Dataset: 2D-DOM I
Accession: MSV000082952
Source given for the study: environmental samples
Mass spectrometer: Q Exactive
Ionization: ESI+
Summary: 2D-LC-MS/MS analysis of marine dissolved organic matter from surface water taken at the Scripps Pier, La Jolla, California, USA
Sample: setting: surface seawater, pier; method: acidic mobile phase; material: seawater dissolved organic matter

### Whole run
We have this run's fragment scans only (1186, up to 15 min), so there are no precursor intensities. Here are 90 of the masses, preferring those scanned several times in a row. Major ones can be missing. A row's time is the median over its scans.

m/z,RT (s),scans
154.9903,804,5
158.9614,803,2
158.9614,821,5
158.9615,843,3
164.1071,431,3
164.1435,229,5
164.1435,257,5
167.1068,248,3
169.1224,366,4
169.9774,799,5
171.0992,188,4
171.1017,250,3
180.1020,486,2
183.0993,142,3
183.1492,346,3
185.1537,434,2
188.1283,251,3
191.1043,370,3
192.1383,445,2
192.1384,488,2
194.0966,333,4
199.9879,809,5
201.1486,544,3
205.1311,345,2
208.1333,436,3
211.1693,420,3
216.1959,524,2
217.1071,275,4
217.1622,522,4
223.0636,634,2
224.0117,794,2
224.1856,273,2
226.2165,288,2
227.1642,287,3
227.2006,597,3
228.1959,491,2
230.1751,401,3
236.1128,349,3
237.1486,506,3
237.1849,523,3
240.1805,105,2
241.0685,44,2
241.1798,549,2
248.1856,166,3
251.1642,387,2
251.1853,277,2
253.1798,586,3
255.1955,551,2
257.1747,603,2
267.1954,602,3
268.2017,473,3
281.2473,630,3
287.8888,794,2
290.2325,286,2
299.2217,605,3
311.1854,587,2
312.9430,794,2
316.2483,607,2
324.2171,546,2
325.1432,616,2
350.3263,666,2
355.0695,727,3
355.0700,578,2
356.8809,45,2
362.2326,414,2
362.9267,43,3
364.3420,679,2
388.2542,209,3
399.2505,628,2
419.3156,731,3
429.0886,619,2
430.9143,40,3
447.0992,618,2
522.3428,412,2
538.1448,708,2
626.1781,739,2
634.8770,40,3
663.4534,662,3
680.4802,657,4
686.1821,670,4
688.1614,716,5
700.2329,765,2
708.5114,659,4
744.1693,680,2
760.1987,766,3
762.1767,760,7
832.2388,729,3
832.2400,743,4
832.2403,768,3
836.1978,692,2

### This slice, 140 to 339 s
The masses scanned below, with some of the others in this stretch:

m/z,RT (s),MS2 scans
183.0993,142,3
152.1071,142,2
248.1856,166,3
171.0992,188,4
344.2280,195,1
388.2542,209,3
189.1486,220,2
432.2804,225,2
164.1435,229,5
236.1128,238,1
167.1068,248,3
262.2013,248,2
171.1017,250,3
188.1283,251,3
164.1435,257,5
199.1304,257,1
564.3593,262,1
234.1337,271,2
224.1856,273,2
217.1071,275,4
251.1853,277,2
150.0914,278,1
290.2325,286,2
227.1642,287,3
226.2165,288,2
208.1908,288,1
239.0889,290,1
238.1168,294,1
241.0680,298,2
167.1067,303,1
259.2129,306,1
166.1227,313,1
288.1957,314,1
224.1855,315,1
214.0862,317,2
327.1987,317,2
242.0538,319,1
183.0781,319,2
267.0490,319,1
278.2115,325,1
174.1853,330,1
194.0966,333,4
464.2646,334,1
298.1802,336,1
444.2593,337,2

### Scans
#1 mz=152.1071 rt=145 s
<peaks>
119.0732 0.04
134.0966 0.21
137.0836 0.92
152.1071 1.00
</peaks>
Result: Likely formula C9H13NO ([M+H]+, ion C9H14NO+).
Fragment ions: 152.1071: C9H14NO+ (precursor); 137.0836: C8H11NO+•; 134.0966: C9H12N+ (H2O lost)

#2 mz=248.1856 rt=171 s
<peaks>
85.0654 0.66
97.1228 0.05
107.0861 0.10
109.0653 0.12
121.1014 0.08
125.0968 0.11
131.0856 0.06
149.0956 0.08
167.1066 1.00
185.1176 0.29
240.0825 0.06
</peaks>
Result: Ion formula C12H26NO4+; adduct and structure open.
Fragment ions: 185.1176: C10H17O3+; 167.1066: C10H15O2+; 149.0956: C10H13O+; 131.0856: C10H11+; 125.0968: C8H13O+; 121.1014: C9H13+; 109.0653: C7H9O+; 107.0861: C8H11+; 85.0654: C5H9O+

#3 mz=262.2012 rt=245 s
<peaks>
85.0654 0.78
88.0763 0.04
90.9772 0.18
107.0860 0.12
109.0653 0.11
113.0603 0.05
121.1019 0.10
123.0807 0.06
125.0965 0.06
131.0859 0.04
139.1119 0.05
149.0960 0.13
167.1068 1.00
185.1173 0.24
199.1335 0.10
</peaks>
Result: Ion formula C13H28NO4+; adduct and structure open.
Fragment ions: 199.1335: C11H19O3+; 185.1173: C10H17O3+; 167.1068: C10H15O2+; 149.0960: C10H13O+; 139.1119: C9H15O+; 131.0859: C10H11+; 125.0965: C8H13O+; 123.0807: C8H11O+; 121.1019: C9H13+; 113.0603: C6H9O2+; 109.0653: C7H9O+; 107.0860: C8H11+; 85.0654: C5H9O+

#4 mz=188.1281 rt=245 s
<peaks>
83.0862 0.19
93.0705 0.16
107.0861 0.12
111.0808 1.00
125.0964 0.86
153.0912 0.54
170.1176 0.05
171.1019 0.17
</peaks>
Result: Ion formula C9H18NO3+; adduct and structure open. Class: Lactones.
Fragment ions: 171.1019: C9H15O3+ (NH3 lost); 170.1176: C9H16NO2+ (H2O lost); 153.0912: C9H13O2+ (H2O + NH3 lost); 125.0964: C8H13O+ (CH5NO2 lost); 111.0808: C7H11O+ (C2H7NO2 lost); 107.0861: C8H11+; 93.0705: C7H9+; 83.0862: C6H11+

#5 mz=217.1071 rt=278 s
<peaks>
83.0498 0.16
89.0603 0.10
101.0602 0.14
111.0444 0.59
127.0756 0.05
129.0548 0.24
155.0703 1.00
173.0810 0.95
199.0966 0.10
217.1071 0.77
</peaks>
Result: Ion formula C10H17O5+; adduct and structure open.
Fragment ions: 217.1071: C10H17O5+ (precursor); 199.0966: C10H15O4+ (H2O lost); 173.0810: C8H13O4+ (C2H4O lost); 155.0703: C8H11O3+ (C2H6O2 lost); 129.0548: C6H9O3+ (C4H8O2 lost); 127.0756: C7H11O2+ (C3H6O3 lost); 111.0444: C6H7O2+; 101.0602: C5H9O2+; 89.0603: C4H9O2+; 83.0498: C5H7O+

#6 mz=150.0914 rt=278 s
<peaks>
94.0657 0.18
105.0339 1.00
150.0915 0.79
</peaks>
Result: Likely formula C9H11NO ([M+H]+, ion C9H12NO+).
Fragment ions: 150.0915: C9H12NO+ (precursor); 105.0339: C7H5O+ (C2H7N lost); 94.0657: C6H8N+ (C3H4O lost)

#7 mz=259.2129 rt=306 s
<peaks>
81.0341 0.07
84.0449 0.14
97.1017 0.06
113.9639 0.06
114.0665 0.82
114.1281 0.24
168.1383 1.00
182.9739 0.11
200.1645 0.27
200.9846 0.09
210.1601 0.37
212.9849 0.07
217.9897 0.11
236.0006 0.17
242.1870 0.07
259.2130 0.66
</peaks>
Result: Likely formula C12H26N4O2 ([M+H]+, ion C12H27N4O2+). Class: Carboxylic acids and derivatives.
Fragment ions: 259.2130: C12H27N4O2+ (precursor); 242.1870: C12H24N3O2+ (NH3 lost); 210.1601: C11H20N3O+; 200.1645: C11H22NO2+ (CH5N3 lost); 168.1383: C10H18NO+ (C2H9N3O lost); 114.1281: C7H16N+; 114.0665: C4H8N3O+; 97.1017: C7H13+; 84.0449: C4H6NO+; 81.0341: C5H5O+

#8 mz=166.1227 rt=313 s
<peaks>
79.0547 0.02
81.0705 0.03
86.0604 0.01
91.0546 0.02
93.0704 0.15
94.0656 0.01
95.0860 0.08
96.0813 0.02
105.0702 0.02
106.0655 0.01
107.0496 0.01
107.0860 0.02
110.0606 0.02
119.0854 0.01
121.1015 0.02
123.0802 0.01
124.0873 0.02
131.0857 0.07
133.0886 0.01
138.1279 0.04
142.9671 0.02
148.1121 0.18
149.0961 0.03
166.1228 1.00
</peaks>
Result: Ion formula C10H16NO+; adduct and structure open.
Fragment ions: 166.1228: C10H16NO+ (precursor); 149.0961: C10H13O+ (NH3 lost); 148.1121: C10H14N+ (H2O lost); 138.1279: C9H16N+ (CO lost); 131.0857: C10H11+ (H2O + NH3 lost); 123.0802: C8H11O+ (C2H5N lost); 121.1015: C9H13+ (CH3NO lost); 119.0854: C9H11+ (CH5NO lost); 110.0606: C6H8NO+ (C4H8 lost); 107.0860: C8H11+ (C2H5NO lost); 107.0496: C7H7O+ (C3H9N lost); 106.0655: C7H8N+ (C3H8O lost); 105.0702: C8H9+ (C2H7NO lost); 96.0813: C6H10N+ (C4H6O lost); 95.0860: C7H11+ (C3H5NO lost); 94.0656: C6H8N+ (C4H8O lost); 93.0704: C7H9+ (C3H7NO lost); 91.0546: C7H7+ (C3H9NO lost); 86.0604: C4H8NO+ (C6H8 lost); 81.0705: C6H9+ (C4H7NO lost); 79.0547: C6H7+ (C4H9NO lost)

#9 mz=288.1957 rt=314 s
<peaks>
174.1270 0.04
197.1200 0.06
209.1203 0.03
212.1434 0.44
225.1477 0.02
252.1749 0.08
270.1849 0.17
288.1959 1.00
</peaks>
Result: Ion formula C18H26NO2+; adduct and structure open.
Fragment ions: 288.1959: C18H26NO2+ (precursor); 270.1849: C18H24NO+ (H2O lost); 252.1749: C18H22N+ (2 H2O lost); 212.1434: C15H18N+ (C3H8O2 lost); 197.1200: C14H15N+•

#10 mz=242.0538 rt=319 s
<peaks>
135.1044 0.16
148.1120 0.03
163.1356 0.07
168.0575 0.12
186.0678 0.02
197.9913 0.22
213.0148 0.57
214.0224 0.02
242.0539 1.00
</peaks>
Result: Ion formula C11H17BrN+; adduct and structure open. Class: Benzene and substituted derivatives.
Fragment ions: 242.0539: C11H17BrN+ (precursor); 214.0224: C9H13BrN+ (C2H4 lost); 213.0148: C9H12BrN+•; 197.9913: C8H9BrN+ (C3H8 lost); 163.1356: C11H17N+•; 148.1120: C10H14N+ (CH3Br lost); 135.1044: C9H13N+•

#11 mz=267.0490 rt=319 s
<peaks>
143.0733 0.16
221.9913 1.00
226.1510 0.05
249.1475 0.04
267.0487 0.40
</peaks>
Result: Likely formula C12H15BrN2 ([M+H]+, ion C12H16BrN2+). Class: Indoles and derivatives.
Chance of each structure for C12H15BrN2 [M+H]+: 5-Bromo-DMT, CN(C)CCc1c[nH]c2ccc(Br)cc12, p=0.48; 2-(6-bromo-1H-indol-3-yl)-N,N-dimethylethanamine, CN(C)CCc1c[nH]c2cc(Br)ccc12, p=0.06; not listed, p=0.46
Fragment ions: 267.0487: C12H16BrN2+ (precursor); 221.9913: C10H9BrN+ (C2H7N lost); 143.0733: C10H9N+•

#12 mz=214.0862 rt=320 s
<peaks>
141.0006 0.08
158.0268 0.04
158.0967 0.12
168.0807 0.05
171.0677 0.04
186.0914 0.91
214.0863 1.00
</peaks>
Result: Ion formula C13H12NO2+; adduct and structure open.
Fragment ions: 214.0863: C13H12NO2+ (precursor); 186.0914: C12H12NO+ (CO lost); 168.0807: C12H10N+ (CH2O2 lost); 158.0967: C11H12N+ (C2O2 lost)

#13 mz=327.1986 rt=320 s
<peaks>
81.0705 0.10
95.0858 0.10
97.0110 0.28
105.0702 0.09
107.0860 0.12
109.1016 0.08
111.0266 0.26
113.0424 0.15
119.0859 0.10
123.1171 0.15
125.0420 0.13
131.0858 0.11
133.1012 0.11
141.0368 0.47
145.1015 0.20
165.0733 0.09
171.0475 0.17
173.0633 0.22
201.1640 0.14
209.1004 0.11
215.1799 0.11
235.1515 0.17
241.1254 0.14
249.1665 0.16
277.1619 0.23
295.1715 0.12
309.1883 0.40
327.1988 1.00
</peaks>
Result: Ion formula C18H31O3S+; adduct and structure open.
Fragment ions: 327.1988: C18H31O3S+ (precursor); 309.1883: C18H29O2S+ (H2O lost); 277.1619: C17H25OS+; 241.1254: C13H21O2S+ (C5H10O lost); 235.1515: C15H23S+ (C3H8O3 lost); 215.1799: C16H23+; 209.1004: C12H17OS+; 201.1640: C15H21+; 173.0633: C8H13O2S+; 171.0475: C8H11O2S+; 165.0733: C10H13S+; 145.1015: C11H13+; 141.0368: C7H9OS+; 133.1012: C10H13+; 131.0858: C10H11+; 125.0420: C7H9S+; 123.1171: C9H15+; 119.0859: C9H11+; 113.0424: C6H9S+; 111.0266: C6H7S+; 109.1016: C8H13+; 107.0860: C8H11+; 105.0702: C8H9+; 97.0110: C5H5S+; 95.0858: C7H11+; 81.0705: C6H9+

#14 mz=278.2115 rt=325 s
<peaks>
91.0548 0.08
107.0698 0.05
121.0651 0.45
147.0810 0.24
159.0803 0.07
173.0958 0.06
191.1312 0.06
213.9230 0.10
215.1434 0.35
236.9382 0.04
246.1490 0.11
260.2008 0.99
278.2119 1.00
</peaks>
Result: Formula C17H27NO2, ion [M+H]+. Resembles Venlafaxine (COc1ccc(C(CN(C)C)C2(O)CCCCC2)cc1) but not peak for peak; possibly an isomer.
Fragment ions: 278.2119: C17H28NO2+ (precursor); 260.2008: C17H26NO+ (H2O lost); 215.1434: C15H19O+; 147.0810: C10H11O+; 121.0651: C8H9O+

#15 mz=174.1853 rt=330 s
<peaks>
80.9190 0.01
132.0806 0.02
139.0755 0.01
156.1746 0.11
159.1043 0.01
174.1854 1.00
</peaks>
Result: Likely formula C10H23NO ([M+H]+, ion C10H24NO+).
Fragment ions: 174.1854: C10H24NO+ (precursor); 156.1746: C10H22N+ (H2O lost)

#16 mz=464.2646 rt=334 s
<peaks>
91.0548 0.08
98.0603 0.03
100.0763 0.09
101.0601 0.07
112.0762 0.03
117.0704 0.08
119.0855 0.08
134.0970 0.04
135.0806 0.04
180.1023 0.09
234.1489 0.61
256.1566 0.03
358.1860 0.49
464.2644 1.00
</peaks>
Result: Ion formula C25H38NO7+; adduct and structure open.
Fragment ions: 464.2644: C25H38NO7+ (precursor); 358.1860: C17H28NO7+; 234.1489: C14H20NO2+; 180.1023: C10H14NO2+; 135.0806: C9H11O+; 134.0970: C9H12N+; 119.0855: C9H11+; 117.0704: C9H9+; 112.0762: C6H10NO+; 101.0601: C5H9O2+; 100.0763: C5H10NO+; 98.0603: C5H8NO+; 91.0548: C7H7+

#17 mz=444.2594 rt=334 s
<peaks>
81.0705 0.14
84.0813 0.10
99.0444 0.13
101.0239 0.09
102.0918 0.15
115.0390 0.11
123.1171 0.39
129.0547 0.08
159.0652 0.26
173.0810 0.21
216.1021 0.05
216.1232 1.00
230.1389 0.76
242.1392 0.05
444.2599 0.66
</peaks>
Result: Best ion formula, uncertain: C22H38NO8+.
Chance of each structure for C22H37NO8 [M+H]+: CCOC(=O)CCC(=O)OCCN1C(C)(C)CC(OC(=O)CCC(=O)OC)CC1(C)C (in silico), p=0.12; not listed, p=0.88
Fragment ions: 444.2599: C22H38NO8+ (precursor); 242.1392: C12H20NO4+; 230.1389: C11H20NO4+; 216.1232: C10H18NO4+; 216.1021: C13H14NO2+; 173.0810: C8H13O4+; 159.0652: C7H11O4+; 129.0547: C6H9O3+; 123.1171: C9H15+; 115.0390: C5H7O3+; 102.0918: C5H12NO+; 101.0239: C4H5O3+; 99.0444: C5H7O2+; 84.0813: C5H10N+; 81.0705: C6H9+

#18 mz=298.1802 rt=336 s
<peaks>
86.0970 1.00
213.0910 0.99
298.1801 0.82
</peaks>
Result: Likely formula C19H23NO2 ([M+H]+, ion C19H24NO2+).
Fragment ions: 298.1801: C19H24NO2+ (precursor); 213.0910: C14H13O2+ (C5H11N lost); 86.0970: C5H12N+

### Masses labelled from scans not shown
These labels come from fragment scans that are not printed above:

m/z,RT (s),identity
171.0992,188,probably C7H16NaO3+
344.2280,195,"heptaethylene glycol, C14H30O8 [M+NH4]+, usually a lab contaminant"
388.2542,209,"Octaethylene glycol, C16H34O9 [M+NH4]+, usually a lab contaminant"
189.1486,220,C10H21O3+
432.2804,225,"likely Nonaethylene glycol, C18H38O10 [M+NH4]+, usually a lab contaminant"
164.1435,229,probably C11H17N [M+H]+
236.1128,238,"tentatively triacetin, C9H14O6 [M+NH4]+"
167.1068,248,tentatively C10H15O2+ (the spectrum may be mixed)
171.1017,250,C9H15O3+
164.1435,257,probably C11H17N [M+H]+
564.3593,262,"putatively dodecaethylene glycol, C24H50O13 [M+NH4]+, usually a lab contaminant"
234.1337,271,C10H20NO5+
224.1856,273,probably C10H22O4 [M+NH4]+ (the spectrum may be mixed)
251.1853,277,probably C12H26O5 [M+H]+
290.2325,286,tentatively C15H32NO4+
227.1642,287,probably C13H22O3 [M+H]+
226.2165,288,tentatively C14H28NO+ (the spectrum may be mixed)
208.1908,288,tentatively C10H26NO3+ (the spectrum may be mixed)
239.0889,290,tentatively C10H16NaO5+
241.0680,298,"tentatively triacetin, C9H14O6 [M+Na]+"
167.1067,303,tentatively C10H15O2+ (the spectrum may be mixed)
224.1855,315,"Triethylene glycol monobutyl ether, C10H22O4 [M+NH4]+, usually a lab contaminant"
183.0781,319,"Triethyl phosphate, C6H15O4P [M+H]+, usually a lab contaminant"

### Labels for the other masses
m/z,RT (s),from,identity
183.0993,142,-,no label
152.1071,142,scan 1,probably C9H13NO [M+H]+
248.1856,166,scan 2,C12H26NO4+
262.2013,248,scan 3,C13H28NO4+
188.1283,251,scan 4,C9H18NO3+
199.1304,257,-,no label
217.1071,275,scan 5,C10H17O5+
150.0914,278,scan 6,probably C9H11NO [M+H]+
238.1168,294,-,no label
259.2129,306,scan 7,probably C12H26N4O2 [M+H]+
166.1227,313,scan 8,C10H16NO+
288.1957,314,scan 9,C18H26NO2+
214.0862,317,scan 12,C13H12NO2+
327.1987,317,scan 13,C18H31O3S+
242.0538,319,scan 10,C11H17BrN+
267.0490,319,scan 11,probably C12H15BrN2 [M+H]+
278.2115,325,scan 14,"tentatively Venlafaxine or an isomer, C17H27NO2 [M+H]+"
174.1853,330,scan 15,probably C10H23NO [M+H]+
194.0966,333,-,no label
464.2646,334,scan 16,C25H38NO7+
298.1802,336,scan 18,probably C19H23NO2 [M+H]+
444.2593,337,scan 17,tentatively C22H38NO8+